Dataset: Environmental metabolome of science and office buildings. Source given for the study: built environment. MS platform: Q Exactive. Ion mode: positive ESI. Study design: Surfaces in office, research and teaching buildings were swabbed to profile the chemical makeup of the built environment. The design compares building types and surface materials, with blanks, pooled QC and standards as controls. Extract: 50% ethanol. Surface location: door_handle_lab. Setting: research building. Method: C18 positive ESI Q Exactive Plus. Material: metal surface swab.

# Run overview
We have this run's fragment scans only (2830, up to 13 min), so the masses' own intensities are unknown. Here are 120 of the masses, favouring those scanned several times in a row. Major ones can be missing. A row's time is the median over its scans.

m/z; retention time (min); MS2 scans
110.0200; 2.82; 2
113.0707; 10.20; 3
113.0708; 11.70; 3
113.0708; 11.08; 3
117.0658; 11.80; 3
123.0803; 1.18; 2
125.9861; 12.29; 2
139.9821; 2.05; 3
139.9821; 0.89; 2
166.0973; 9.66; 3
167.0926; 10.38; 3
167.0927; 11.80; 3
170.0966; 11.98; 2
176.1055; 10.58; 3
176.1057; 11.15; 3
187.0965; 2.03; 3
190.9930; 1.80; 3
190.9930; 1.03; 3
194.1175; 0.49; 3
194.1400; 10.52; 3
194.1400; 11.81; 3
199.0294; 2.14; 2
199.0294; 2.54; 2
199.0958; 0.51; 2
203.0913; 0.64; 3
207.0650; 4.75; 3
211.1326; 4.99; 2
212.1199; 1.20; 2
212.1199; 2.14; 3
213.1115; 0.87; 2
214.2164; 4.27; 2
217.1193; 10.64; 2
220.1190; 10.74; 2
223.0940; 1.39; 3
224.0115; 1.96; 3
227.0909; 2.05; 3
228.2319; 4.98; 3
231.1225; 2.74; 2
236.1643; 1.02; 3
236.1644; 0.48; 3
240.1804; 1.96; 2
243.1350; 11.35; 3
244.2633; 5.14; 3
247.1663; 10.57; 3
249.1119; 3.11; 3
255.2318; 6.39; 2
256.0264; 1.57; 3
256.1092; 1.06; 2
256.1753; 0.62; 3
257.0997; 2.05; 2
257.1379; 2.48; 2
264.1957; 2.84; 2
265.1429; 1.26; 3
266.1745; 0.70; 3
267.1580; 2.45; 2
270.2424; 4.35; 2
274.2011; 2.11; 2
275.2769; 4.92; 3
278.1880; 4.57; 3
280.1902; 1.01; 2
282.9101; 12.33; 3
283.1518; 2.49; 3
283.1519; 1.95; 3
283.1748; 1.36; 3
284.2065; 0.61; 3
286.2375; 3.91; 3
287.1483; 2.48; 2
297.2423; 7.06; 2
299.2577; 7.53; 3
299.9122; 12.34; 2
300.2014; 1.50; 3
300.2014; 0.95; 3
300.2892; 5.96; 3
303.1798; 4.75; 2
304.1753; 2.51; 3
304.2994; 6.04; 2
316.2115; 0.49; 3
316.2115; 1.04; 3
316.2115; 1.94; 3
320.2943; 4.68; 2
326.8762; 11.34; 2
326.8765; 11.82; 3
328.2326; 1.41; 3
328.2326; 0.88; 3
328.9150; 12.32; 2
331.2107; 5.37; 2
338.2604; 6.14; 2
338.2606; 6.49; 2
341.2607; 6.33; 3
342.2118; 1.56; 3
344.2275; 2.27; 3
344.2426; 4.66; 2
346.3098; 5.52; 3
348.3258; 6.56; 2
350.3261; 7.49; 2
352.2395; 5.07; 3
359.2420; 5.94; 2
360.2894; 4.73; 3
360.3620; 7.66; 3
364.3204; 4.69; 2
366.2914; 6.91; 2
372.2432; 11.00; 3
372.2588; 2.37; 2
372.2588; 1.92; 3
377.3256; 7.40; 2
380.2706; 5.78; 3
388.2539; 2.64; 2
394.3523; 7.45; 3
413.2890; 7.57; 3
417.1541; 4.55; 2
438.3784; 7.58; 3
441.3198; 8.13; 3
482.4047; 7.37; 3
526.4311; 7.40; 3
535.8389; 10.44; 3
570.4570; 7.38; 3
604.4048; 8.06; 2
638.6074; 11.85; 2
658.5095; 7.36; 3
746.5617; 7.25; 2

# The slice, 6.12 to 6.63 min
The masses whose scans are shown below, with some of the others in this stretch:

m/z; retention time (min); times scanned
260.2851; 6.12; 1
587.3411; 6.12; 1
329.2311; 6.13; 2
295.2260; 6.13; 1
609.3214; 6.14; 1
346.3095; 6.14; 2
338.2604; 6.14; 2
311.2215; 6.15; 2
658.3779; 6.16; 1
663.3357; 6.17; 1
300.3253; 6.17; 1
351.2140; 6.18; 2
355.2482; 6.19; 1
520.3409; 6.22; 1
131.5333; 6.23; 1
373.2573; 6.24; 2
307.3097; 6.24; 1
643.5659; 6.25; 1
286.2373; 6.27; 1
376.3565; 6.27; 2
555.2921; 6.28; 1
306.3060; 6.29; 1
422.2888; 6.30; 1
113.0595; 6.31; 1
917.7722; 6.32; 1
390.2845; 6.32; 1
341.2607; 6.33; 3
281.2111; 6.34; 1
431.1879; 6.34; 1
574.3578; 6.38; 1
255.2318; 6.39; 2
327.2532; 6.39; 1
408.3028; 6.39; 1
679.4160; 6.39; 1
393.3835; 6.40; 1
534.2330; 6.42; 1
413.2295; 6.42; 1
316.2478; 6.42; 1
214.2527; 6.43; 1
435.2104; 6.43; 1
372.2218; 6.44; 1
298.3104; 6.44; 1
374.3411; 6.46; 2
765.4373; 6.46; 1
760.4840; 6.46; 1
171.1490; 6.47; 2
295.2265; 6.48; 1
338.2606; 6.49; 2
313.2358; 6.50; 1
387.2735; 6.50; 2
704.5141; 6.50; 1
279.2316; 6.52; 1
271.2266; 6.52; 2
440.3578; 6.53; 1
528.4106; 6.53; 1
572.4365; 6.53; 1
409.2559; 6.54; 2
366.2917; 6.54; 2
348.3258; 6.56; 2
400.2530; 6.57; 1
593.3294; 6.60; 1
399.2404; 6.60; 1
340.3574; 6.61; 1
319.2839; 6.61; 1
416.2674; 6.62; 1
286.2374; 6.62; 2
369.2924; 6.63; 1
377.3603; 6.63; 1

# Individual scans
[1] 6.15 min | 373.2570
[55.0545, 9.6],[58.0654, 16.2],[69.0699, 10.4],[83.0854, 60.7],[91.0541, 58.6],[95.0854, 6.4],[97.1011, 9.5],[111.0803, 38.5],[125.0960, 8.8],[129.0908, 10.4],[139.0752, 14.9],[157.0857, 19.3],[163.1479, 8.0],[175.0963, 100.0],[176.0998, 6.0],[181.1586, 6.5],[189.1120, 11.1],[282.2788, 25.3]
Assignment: C20H37O6+; most likely C20H36O6 as [M+H]+. No structure assigned. Confidence 0.95. Class: Fatty Acyls.
Peaks: 189.1120: C9H17O4+; 181.1586: C12H21O+; 175.0963: C8H15O4+; 163.1479: C12H19+; 157.0857: C8H13O3+; 139.0752: C8H11O2+; 129.0908: C7H13O2+; 125.0960: C8H13O+; 111.0803: C7H11O+; 97.1011: C7H13+; 95.0854: C7H11+; 91.0541: C7H7+; 83.0854: C6H11+; 69.0699: C5H9+; 55.0545: C4H7+
Possible structures for C20H36O6 [M+H]+ (probability): 0.09 O=C(O)CCCCCCCCCCCOC(=O)CCCCCCC(=O)O (in silico); 0.03 CCCCCCCCCCC(OC(=O)CCCCCCC(=O)O)C(=O)O (in silico); 0.88 not listed

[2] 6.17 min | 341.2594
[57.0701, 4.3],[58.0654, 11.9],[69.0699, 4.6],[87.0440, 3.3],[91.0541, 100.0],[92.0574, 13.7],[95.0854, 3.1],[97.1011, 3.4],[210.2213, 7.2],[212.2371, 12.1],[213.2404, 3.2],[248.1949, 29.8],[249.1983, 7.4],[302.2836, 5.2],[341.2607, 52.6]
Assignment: Small ions: 91.0541 C7H7+, 58.0654 C3H8N+.

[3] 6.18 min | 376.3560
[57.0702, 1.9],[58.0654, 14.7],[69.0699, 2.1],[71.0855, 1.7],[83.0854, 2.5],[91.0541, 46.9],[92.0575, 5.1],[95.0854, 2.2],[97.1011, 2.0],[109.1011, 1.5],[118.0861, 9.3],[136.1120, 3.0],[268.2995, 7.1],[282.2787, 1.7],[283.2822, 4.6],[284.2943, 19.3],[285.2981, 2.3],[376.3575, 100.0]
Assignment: C25H46NO+; most likely C25H46NO as [M]+. No structure assigned. Confidence 0.91. Class: Benzene and substituted derivatives.
Peaks: 376.3575: C25H46NO+ (precursor); 284.2943: C18H38NO+ loss of C7H8; 268.2995: C18H38N+; 136.1120: C9H14N+; 97.1011: C7H13+; 95.0854: C7H11+; 91.0541: C7H7+; 83.0854: C6H11+; 69.0699: C5H9+; 58.0654: C3H8N+; 57.0702: C4H9+
Possible structures for C25H46NO [M]+ (probability): 0.18 C[N+](C)(CCCCCCCCCCCCCCCCO)Cc1ccccc1 (in silico); 0.82 not listed

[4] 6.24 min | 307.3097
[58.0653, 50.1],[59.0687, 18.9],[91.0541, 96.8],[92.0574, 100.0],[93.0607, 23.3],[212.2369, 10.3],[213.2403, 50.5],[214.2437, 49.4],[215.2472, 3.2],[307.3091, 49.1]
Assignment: Small ions: 91.0541 C7H7+, 58.0653 C3H8N+.

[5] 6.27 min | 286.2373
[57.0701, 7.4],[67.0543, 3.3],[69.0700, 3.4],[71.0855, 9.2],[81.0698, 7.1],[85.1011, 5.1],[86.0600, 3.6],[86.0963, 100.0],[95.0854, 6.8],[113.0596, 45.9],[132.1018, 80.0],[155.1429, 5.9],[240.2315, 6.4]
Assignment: C16H32NO3+; most likely C16H31NO3 as [M+H]+. No structure assigned. Confidence 0.99. Class: Carboxylic acids and derivatives.
Peaks: 240.2315: C15H30NO+ loss of CH2O2; 155.1429: C10H19O+; 132.1018: C6H14NO2+; 113.0596: C6H9O2+; 95.0854: C7H11+; 86.0963: C5H12N+; 85.1011: C6H13+; 81.0698: C6H9+; 71.0855: C5H11+; 57.0701: C4H9+
Possible structures for C16H31NO3 [M+H]+ (probability): 0.24 Leu-C10:0, CCCCCCCCCC(=O)NC(CC(C)C)C(=O)O; 0.03 2-(decanoylamino)hexanoic acid, CCCCCCCCCC(=O)NC(CCCC)C(=O)O; 0.73 not listed

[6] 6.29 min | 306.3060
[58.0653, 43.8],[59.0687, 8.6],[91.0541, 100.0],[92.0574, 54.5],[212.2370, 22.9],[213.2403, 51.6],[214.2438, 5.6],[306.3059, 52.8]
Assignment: Small ions: 91.0541 C7H7+, 58.0653 C3H8N+.

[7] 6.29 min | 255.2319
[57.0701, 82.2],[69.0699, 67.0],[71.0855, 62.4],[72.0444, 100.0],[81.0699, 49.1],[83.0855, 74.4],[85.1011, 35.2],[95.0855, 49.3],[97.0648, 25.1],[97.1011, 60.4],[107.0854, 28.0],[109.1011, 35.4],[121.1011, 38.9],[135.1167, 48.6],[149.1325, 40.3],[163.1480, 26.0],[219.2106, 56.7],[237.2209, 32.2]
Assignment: Ion formula C16H31O2+; adduct and structure open. Confidence 1.00. Class: Fatty Acyls.
Peaks: 237.2209: C16H29O+ loss of H2O; 219.2106: C16H27+ loss of 2 H2O; 135.1167: C10H15+; 121.1011: C9H13+; 109.1011: C8H13+; 107.0854: C8H11+; 97.1011: C7H13+; 97.0648: C6H9O+; 95.0855: C7H11+; 85.1011: C6H13+; 83.0855: C6H11+; 81.0699: C6H9+; 71.0855: C5H11+; 69.0699: C5H9+; 57.0701: C4H9+

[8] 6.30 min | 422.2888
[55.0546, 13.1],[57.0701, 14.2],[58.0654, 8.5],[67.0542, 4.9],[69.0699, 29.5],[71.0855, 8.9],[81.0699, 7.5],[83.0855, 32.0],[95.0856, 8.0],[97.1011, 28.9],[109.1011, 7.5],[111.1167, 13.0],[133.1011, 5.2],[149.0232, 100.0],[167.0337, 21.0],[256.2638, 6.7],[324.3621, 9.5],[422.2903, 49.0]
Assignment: Formula candidates: C24H40NO5+, score 0.64. Under C24H40NO5+: assigned product ions: 256.2638 C16H34NO+, 167.0337 C8H7O4+, 149.0232 C8H5O3+, 133.1011 C10H13+, 111.1167 C8H15+, 109.1011 C8H13+, 97.1011 C7H13+, 95.0856 C7H11+, 83.0855 C6H11+, 81.0699 C6H9+, 71.0855 C5H11+, 69.0699 C5H9+, 67.0542 C5H7+, 57.0701 C4H9+, 55.0546 C4H7+.

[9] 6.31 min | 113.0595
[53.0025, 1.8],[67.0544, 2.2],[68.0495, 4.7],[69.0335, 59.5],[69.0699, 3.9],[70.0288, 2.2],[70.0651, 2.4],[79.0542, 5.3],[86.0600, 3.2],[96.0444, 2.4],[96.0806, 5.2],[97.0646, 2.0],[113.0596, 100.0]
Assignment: Ion formula C6H9O2+; adduct and structure open. Confidence 1.00.
Peaks: 113.0596: C6H9O2+ (precursor); 69.0699: C5H9+ loss of CO2; 69.0335: C4H5O+ loss of C2H4O
Possible structures for C6H10O3 [M+H-H2O]+ (probability): 0.39 (Hydroxyethyl)methacrylate, C=C(C)C(=O)OCCO; 0.61 not listed

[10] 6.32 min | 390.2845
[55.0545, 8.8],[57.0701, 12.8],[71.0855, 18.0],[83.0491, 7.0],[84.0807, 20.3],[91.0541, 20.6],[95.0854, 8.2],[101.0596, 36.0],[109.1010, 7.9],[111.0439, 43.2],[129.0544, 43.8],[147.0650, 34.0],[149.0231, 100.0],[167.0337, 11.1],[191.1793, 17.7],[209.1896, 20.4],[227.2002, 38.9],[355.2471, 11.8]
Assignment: Elutes with scan 1, and together they fit one molecule, C20H36O6, as [M+H]+ there and [M+NH4]+ here. The ion is then C20H40NO6+.
Peaks: 355.2471: C20H35O5+ loss of H2O + NH3; 227.2002: C14H27O2+; 209.1896: C14H25O+; 191.1793: C14H23+; 167.0337: C8H7O4+; 149.0231: C8H5O3+; 147.0650: C6H11O4+; 129.0544: C6H9O3+; 111.0439: C6H7O2+; 109.1010: C8H13+; 101.0596: C5H9O2+; 95.0854: C7H11+; 91.0541: C7H7+; 83.0491: C5H7O+; 71.0855: C5H11+; 57.0701: C4H9+; 55.0545: C4H7+

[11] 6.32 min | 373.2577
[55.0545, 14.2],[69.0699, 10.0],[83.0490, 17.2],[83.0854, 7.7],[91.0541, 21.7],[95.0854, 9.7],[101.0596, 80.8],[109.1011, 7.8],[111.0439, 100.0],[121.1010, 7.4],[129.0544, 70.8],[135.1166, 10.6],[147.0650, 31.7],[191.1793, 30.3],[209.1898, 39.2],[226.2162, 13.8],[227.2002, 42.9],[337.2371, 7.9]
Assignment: C20H37O6+; most likely C20H36O6 as [M+H]+. No structure assigned. Confidence 0.99.
Peaks: 337.2371: C20H33O4+ loss of 2 H2O; 227.2002: C14H27O2+; 209.1898: C14H25O+; 191.1793: C14H23+; 147.0650: C6H11O4+; 135.1166: C10H15+; 129.0544: C6H9O3+; 121.1010: C9H13+; 111.0439: C6H7O2+; 109.1011: C8H13+; 101.0596: C5H9O2+; 95.0854: C7H11+; 91.0541: C7H7+; 83.0854: C6H11+; 83.0490: C5H7O+; 69.0699: C5H9+; 55.0545: C4H7+

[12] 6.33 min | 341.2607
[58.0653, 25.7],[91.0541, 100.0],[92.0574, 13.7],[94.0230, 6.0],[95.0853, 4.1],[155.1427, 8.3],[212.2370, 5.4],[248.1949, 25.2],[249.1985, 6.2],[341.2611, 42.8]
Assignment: Small ions: 155.1427 C10H19O+, 91.0541 C7H7+, 58.0653 C3H8N+.

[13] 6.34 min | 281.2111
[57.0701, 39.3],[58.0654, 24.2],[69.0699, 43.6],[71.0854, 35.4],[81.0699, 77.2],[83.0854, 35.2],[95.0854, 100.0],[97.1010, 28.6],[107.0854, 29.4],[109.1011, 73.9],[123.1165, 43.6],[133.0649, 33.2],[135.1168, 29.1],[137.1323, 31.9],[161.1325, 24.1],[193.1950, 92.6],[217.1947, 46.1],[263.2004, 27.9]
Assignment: Ion formula C17H29O3+; adduct and structure open. Confidence 1.00.
Peaks: 263.2004: C17H27O2+ loss of H2O; 217.1947: C16H25+ loss of CH2O2 + H2O; 193.1950: C14H25+ loss of C3H4O3; 161.1325: C12H17+; 137.1323: C10H17+; 135.1168: C10H15+; 133.0649: C9H9O+; 123.1165: C9H15+; 109.1011: C8H13+; 107.0854: C8H11+; 97.1010: C7H13+; 95.0854: C7H11+; 83.0854: C6H11+; 81.0699: C6H9+; 71.0854: C5H11+; 69.0699: C5H9+; 57.0701: C4H9+

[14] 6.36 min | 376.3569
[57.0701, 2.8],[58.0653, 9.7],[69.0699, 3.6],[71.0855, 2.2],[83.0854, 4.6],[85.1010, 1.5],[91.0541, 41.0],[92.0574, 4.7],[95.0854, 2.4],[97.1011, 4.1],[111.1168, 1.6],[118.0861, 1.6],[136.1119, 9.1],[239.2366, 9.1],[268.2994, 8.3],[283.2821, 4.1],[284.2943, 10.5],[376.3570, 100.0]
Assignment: C25H46NO+; most likely C25H46NO as [M]+. No structure assigned. Confidence 0.73.
Peaks: 376.3570: C25H46NO+ (precursor); 284.2943: C18H38NO+ loss of C7H8; 268.2994: C18H38N+; 239.2366: C16H31O+; 136.1119: C9H14N+; 97.1011: C7H13+; 95.0854: C7H11+; 91.0541: C7H7+; 83.0854: C6H11+; 71.0855: C5H11+; 69.0699: C5H9+; 58.0653: C3H8N+; 57.0701: C4H9+
Possible structures for C25H46NO [M]+ (probability): 0.09 CCCCCCCCCCCCCCCC(O)[N+](C)(C)Cc1ccccc1 (in silico); 0.05 CCCCCCCCCCCCC(O)CCC[N+](C)(C)Cc1ccccc1 (in silico); 0.04 benzyl-(2-hydroxyhexadecan-3-yl)-dimethylazanium, CCCCCCCCCCCCCC(C(C)O)[N+](C)(C)Cc1ccccc1; 0.03 benzyl-(2-hydroxyhexadecyl)-dimethylazanium, CCCCCCCCCCCCCCC(O)C[N+](C)(C)Cc1ccccc1; 0.79 not listed

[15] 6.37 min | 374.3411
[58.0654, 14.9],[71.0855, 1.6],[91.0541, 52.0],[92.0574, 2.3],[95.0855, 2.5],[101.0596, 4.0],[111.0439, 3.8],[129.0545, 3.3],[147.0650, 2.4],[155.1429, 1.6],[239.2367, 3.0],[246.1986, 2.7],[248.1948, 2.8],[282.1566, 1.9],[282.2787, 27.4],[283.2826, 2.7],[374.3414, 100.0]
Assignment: C25H44NO+; most likely C25H44NO as [M]+. No structure assigned. Confidence 0.92. Class: Benzene and substituted derivatives.
Peaks: 374.3414: C25H44NO+ (precursor); 282.2787: C18H36NO+ loss of C7H8; 239.2367: C16H31O+; 95.0855: C7H11+; 91.0541: C7H7+; 58.0654: C3H8N+
Possible structures for C25H44NO [M]+ (probability): 0.16 benzyl-hexadecanoyl-dimethylazanium, CCCCCCCCCCCCCCCC(=O)[N+](C)(C)Cc1ccccc1; 0.14 CC(=O)CCCCCCCCCCCCCC[N+](C)(C)Cc1ccccc1 (in silico); 0.70 not listed

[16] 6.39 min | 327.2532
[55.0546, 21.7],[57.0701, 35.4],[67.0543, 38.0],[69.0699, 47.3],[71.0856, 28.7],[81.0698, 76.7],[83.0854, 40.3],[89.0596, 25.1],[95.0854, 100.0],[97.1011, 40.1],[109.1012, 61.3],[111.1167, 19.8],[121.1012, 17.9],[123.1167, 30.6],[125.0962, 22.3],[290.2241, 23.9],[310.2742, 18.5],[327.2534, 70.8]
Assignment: Ion formula C19H35O4+; adduct and structure open. Confidence 1.00.
Peaks: 327.2534: C19H35O4+ (precursor); 290.2241: C19H30O2+•; 125.0962: C8H13O+; 123.1167: C9H15+; 121.1012: C9H13+; 111.1167: C8H15+; 109.1012: C8H13+; 97.1011: C7H13+; 95.0854: C7H11+; 83.0854: C6H11+; 81.0698: C6H9+; 71.0856: C5H11+; 69.0699: C5H9+; 67.0543: C5H7+; 57.0701: C4H9+; 55.0546: C4H7+

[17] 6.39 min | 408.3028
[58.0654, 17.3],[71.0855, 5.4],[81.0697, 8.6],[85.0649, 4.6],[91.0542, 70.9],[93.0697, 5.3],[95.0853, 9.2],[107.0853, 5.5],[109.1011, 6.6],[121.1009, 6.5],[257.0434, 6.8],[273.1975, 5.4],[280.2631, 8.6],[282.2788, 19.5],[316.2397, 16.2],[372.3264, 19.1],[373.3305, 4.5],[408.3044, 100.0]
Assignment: Precursor loses HCl to 372.3264. Small ions: 121.1009 C9H13+, 109.1011 C8H13+, 107.0853 C8H11+, 95.0853 C7H11+, 93.0697 C7H9+, 91.0542 C7H7+, 85.0649 C5H9O+, 81.0697 C6H9+, 71.0855 C5H11+, 58.0654 C3H8N+.

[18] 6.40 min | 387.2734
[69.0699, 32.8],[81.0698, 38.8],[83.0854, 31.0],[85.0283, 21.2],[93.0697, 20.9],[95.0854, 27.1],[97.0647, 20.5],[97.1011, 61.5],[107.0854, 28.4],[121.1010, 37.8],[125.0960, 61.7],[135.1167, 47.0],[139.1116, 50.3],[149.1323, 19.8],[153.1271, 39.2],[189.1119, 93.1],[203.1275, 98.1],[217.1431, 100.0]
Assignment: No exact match. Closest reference: 16-hydroxypalmitic acid, O=C(O)CCCCCCCCCCCCCCCO ([M+H-H2O]+ 255.2319), shifted by +132.0423 (+C5H8O4). 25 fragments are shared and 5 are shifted. That gives C21H39O6+. The formula is firmer than the structure.
Peaks: 217.1431: C11H21O4+; 203.1275: C10H19O4+; 189.1119: C9H17O4+; 153.1271: C10H17O+; 149.1323: C11H17+; 139.1116: C9H15O+; 135.1167: C10H15+; 125.0960: C8H13O+; 121.1010: C9H13+; 107.0854: C8H11+; 97.1011: C7H13+; 97.0647: C6H9O+; 95.0854: C7H11+; 93.0697: C7H9+; 83.0854: C6H11+; 81.0698: C6H9+; 69.0699: C5H9+

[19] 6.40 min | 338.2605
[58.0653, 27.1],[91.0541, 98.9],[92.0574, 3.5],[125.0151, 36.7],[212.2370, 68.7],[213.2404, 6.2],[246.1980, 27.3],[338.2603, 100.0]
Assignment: C21H37ClN+; most likely C21H37ClN as [M]+. No structure assigned. Confidence 0.79. Class: Benzene and substituted derivatives.
Peaks: 338.2603: C21H37ClN+ (precursor); 246.1980: C14H29ClN+ loss of C7H8; 212.2370: C14H30N+; 125.0151: C7H6Cl+; 91.0541: C7H7+; 58.0653: C3H8N+

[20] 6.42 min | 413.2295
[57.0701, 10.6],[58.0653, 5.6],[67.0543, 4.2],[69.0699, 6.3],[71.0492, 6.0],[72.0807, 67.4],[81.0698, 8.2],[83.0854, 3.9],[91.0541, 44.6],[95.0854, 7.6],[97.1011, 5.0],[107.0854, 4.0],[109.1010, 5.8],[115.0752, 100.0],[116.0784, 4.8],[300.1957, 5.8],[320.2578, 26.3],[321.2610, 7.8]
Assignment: C18H38O8P+; most likely C18H37O8P as [M+H]+. No structure assigned. This ion alone may not settle the call. Confidence 0.91.
Peaks: 115.0752: C6H11O2+; 109.1010: C8H13+; 97.1011: C7H13+; 95.0854: C7H11+; 91.0541: C7H7+; 81.0698: C6H9+; 71.0492: C4H7O+; 69.0699: C5H9+; 67.0543: C5H7+; 57.0701: C4H9+

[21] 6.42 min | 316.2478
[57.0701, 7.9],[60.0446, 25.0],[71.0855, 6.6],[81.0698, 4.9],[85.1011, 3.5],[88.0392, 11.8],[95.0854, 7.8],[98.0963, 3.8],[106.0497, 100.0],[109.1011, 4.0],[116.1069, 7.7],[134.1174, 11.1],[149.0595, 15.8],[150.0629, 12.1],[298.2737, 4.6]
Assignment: C17H33NO4, [M+H]+: CCCCCCCCCCCCCC(=O)NC(CO)C(=O)O or an isomer (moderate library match). Chain, branch and double-bond positions are not determined.
Peaks: 109.1011: C8H13+; 106.0497: C3H8NO3+; 95.0854: C7H11+; 88.0392: C3H6NO2+; 85.1011: C6H13+; 81.0698: C6H9+; 71.0855: C5H11+; 60.0446: C2H6NO+; 57.0701: C4H9+

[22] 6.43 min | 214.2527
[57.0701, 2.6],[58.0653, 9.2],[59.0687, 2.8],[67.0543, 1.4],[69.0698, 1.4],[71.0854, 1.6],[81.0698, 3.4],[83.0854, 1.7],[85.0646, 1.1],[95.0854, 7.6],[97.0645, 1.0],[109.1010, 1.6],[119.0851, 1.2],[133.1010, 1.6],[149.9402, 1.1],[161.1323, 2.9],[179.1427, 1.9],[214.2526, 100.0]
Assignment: C14H32N+; most likely C14H31N as [M+H]+. No structure assigned.

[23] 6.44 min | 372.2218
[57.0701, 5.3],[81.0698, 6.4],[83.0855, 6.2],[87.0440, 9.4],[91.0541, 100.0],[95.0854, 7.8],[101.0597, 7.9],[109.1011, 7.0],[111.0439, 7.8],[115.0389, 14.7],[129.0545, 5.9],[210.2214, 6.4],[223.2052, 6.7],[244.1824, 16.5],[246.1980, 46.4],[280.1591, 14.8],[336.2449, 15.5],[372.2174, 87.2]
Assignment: Precursor loses HCl to 336.2449. Small ions: 129.0545 C6H9O3+, 115.0389 C5H7O3+, 111.0439 C6H7O2+, 109.1011 C8H13+, 101.0597 C5H9O2+, 95.0854 C7H11+, 91.0541 C7H7+, 87.0440 C4H7O2+, 83.0855 C6H11+, 81.0698 C6H9+, 57.0701 C4H9+.

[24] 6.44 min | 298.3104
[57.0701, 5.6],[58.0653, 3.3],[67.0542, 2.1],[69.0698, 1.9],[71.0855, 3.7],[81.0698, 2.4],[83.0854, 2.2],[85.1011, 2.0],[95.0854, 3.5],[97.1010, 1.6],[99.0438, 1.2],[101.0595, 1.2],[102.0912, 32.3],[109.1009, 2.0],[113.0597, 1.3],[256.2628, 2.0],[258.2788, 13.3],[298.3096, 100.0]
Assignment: Best ion formula, uncertain: C19H40NO+. Confidence 0.90.
Peaks: 298.3096: C19H40NO+ (precursor); 258.2788: C16H36NO+ loss of C3H4; 256.2628: C16H34NO+ loss of C3H6; 109.1009: C8H13+; 102.0912: C5H12NO+; 97.1010: C7H13+; 95.0854: C7H11+; 85.1011: C6H13+; 83.0854: C6H11+; 81.0698: C6H9+; 71.0855: C5H11+; 69.0698: C5H9+; 67.0542: C5H7+; 58.0653: C3H8N+; 57.0701: C4H9+

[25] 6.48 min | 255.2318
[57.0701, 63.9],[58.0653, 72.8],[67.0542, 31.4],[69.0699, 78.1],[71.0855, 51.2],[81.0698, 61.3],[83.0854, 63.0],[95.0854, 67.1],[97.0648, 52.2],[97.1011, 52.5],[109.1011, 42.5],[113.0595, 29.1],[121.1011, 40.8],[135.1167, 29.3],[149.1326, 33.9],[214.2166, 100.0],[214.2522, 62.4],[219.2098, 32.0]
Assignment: Ion formula C16H31O2+; adduct and structure open. Confidence 1.00. Class: Fatty Acyls.
Peaks: 219.2098: C16H27+ loss of 2 H2O; 135.1167: C10H15+; 121.1011: C9H13+; 113.0595: C6H9O2+; 109.1011: C8H13+; 97.1011: C7H13+; 97.0648: C6H9O+; 95.0854: C7H11+; 83.0854: C6H11+; 81.0698: C6H9+; 71.0855: C5H11+; 69.0699: C5H9+; 67.0542: C5H7+; 57.0701: C4H9+

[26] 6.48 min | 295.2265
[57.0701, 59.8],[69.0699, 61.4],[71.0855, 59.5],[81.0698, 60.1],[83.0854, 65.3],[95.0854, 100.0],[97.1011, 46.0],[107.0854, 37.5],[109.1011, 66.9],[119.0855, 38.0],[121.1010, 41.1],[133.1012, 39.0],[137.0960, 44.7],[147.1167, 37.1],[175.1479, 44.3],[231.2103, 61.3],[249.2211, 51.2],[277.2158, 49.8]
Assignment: Ion formula C18H31O3+; adduct and structure open. Confidence 1.00.
Peaks: 277.2158: C18H29O2+ loss of H2O; 249.2211: C17H29O+ loss of CH2O2; 231.2103: C17H27+ loss of CH2O2 + H2O; 175.1479: C13H19+; 147.1167: C11H15+; 137.0960: C9H13O+; 133.1012: C10H13+; 121.1010: C9H13+; 119.0855: C9H11+; 109.1011: C8H13+; 107.0854: C8H11+; 97.1011: C7H13+; 95.0854: C7H11+; 83.0854: C6H11+; 81.0698: C6H9+; 71.0855: C5H11+; 69.0699: C5H9+; 57.0701: C4H9+

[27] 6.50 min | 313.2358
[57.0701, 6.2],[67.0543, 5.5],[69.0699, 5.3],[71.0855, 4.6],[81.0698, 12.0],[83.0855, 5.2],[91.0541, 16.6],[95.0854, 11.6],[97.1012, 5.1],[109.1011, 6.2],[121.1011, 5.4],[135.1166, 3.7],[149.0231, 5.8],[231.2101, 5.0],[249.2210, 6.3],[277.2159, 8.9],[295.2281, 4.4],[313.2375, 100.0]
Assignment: Ion formula C18H33O4+; adduct and structure open. Confidence 1.00.
Peaks: 313.2375: C18H33O4+ (precursor); 277.2159: C18H29O2+ loss of 2 H2O; 249.2210: C17H29O+ loss of CH2O2 + H2O; 231.2101: C17H27+; 135.1166: C10H15+; 121.1011: C9H13+; 109.1011: C8H13+; 97.1012: C7H13+; 95.0854: C7H11+; 91.0541: C7H7+; 83.0855: C6H11+; 81.0698: C6H9+; 71.0855: C5H11+; 69.0699: C5H9+; 67.0543: C5H7+; 57.0701: C4H9+

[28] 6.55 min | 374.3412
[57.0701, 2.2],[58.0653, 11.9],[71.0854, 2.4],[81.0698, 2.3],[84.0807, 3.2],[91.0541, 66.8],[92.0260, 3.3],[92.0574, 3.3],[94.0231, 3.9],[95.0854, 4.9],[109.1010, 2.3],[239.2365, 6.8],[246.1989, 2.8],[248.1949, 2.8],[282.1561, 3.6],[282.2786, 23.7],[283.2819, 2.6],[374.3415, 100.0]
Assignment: C25H44NO+; most likely C25H44NO as [M]+. No structure assigned. Confidence 0.86. Class: Benzene and substituted derivatives.
Peaks: 374.3415: C25H44NO+ (precursor); 282.2786: C18H36NO+ loss of C7H8; 239.2365: C16H31O+; 95.0854: C7H11+; 91.0541: C7H7+; 84.0807: C5H10N+; 58.0653: C3H8N+
Possible structures for C25H44NO [M]+ (probability): 0.13 CC(=O)CCCCCCCCCCCCCC[N+](C)(C)Cc1ccccc1 (in silico); 0.87 not listed

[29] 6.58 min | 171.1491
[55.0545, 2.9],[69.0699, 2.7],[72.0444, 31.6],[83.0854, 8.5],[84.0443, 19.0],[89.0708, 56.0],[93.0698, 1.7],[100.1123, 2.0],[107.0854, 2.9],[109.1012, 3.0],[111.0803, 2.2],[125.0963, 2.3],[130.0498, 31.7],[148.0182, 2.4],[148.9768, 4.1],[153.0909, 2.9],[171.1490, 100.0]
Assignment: C9H19N2O+; most likely C9H18N2O as [M+H]+. No structure assigned. Confidence 0.92.
Peaks: 171.1490: C9H19N2O+ (precursor); 125.0963: C8H13O+ loss of CH6N2; 109.1012: C8H13+ loss of CH6N2O; 107.0854: C8H11+; 89.0708: C3H9N2O+ loss of C6H10; 84.0443: C4H6NO+ loss of C5H13N; 83.0854: C6H11+ loss of C3H8N2O; 72.0444: C3H6NO+ loss of C6H13N; 69.0699: C5H9+; 55.0545: C4H7+
Possible structures for C9H18N2O [M+H]+ (probability): 0.14 3-Cyclohexyl-1,1-dimethylurea, CN(C)C(=O)NC1CCCCC1; 0.86 not listed

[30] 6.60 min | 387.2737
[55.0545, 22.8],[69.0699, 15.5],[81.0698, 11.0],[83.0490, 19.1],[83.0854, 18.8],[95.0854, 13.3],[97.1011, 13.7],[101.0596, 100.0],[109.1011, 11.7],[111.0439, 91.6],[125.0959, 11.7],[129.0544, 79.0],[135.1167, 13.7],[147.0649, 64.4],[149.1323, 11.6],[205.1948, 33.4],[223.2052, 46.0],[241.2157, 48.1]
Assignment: C21H39O6+; most likely C21H38O6 as [M+H]+. No structure assigned. Confidence 0.99. Class: Fatty Acyls.
Peaks: 241.2157: C15H29O2+; 223.2052: C15H27O+; 205.1948: C15H25+; 149.1323: C11H17+; 147.0649: C6H11O4+; 135.1167: C10H15+; 129.0544: C6H9O3+; 125.0959: C8H13O+; 111.0439: C6H7O2+; 109.1011: C8H13+; 101.0596: C5H9O2+; 97.1011: C7H13+; 95.0854: C7H11+; 83.0854: C6H11+; 83.0490: C5H7O+; 81.0698: C6H9+; 69.0699: C5H9+; 55.0545: C4H7+

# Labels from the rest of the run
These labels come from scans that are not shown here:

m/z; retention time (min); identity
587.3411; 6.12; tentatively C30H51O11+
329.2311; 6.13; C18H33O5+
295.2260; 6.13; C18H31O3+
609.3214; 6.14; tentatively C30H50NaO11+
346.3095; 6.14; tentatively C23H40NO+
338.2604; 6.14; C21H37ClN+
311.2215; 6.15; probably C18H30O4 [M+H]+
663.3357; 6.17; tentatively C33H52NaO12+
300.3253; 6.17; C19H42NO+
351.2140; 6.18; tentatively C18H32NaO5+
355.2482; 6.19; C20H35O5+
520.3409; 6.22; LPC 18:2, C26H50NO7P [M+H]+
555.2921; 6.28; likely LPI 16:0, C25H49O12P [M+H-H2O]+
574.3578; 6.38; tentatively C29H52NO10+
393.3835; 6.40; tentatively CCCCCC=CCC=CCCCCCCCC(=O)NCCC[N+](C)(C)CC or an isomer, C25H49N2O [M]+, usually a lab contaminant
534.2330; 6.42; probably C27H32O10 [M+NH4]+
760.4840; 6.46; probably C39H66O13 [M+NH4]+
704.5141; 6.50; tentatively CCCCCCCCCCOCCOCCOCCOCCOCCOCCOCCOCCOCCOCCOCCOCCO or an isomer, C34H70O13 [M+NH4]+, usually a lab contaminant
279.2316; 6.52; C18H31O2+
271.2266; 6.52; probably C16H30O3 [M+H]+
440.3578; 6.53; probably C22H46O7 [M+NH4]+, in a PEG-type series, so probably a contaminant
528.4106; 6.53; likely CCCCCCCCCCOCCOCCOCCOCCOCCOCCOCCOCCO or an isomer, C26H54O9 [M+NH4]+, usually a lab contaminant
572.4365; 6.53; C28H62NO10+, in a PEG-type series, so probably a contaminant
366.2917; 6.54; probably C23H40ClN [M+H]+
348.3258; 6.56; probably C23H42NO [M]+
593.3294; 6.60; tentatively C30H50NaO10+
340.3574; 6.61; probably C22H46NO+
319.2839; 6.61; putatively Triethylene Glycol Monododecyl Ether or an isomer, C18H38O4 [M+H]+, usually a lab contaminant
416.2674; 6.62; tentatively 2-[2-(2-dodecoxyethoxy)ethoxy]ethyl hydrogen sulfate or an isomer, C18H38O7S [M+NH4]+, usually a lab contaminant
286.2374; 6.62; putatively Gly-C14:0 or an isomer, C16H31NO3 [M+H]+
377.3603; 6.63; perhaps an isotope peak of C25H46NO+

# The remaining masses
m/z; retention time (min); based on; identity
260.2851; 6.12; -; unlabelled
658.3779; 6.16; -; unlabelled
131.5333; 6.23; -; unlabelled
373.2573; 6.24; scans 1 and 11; probably C20H36O6 [M+H]+
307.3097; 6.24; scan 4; unlabelled
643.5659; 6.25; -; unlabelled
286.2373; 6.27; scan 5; probably C16H31NO3 [M+H]+
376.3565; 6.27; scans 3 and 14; probably C25H46NO [M]+
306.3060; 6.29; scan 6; unlabelled
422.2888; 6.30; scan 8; unlabelled
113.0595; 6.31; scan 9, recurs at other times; C6H9O2+ (perhaps background, or a peak's tail)
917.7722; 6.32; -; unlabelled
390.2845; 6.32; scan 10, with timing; probably [M+NH4]+ of the molecule that gives 373.2573 (C20H36O6)
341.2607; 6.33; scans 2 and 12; unlabelled
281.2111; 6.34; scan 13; C17H29O3+
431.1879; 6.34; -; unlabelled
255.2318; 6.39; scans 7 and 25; C16H31O2+
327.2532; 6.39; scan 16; C19H35O4+
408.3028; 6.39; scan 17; unlabelled
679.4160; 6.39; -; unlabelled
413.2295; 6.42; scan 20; probably C18H37O8P [M+H]+
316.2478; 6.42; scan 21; tentatively CCCCCCCCCCCCCC(=O)NC(CO)C(=O)O or an isomer, C17H33NO4 [M+H]+
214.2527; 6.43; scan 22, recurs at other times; probably C14H31N [M+H]+ (perhaps background, or a peak's tail)
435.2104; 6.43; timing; probably [M+Na]+ of the molecule that gives 413.2295 (C18H37O8P)
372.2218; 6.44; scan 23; unlabelled
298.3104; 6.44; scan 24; tentatively C19H40NO+
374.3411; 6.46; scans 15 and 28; probably C25H44NO [M]+
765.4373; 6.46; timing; probably [M+Na]+ of the molecule that gives 760.4840 (C39H66O13)
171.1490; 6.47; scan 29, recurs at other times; probably C9H18N2O [M+H]+ (perhaps background, or a peak's tail)
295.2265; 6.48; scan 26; C18H31O3+
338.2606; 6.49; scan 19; probably C21H37ClN [M]+
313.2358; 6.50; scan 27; C18H33O4+
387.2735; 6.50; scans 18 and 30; probably C21H38O6 [M+H]+
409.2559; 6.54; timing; probably [M+Na]+ of the molecule that gives 387.2735 (C21H38O6)
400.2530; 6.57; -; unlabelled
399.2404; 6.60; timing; probably [M+H]+ of the molecule that gives 416.2674 (C18H38O7S), usually a lab contaminant
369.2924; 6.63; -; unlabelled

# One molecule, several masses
- At 6.24 min, 2 masses probably come from one molecule, C20H36O6: 373.2573 [M+H]+ and 390.2845 [M+NH4]+.
- At 6.42 min, 2 masses probably come from one molecule, C18H37O8P: 413.2295 [M+H]+ and 435.2104 [M+Na]+.
- At 6.46 min, 2 masses probably come from one molecule, C39H66O13: 760.4840 [M+NH4]+ and 765.4373 [M+Na]+.
- At 6.50 min, 2 masses probably come from one molecule, C21H38O6: 387.2735 [M+H]+ and 409.2559 [M+Na]+.
- At 6.62 min, 2 masses probably come from one molecule, tentatively 2-[2-(2-dodecoxyethoxy)ethoxy]ethyl hydrogen sulfate or an isomer (C18H38O7S), usually a lab contaminant: 416.2674 [M+NH4]+ and 399.2404 [M+H]+.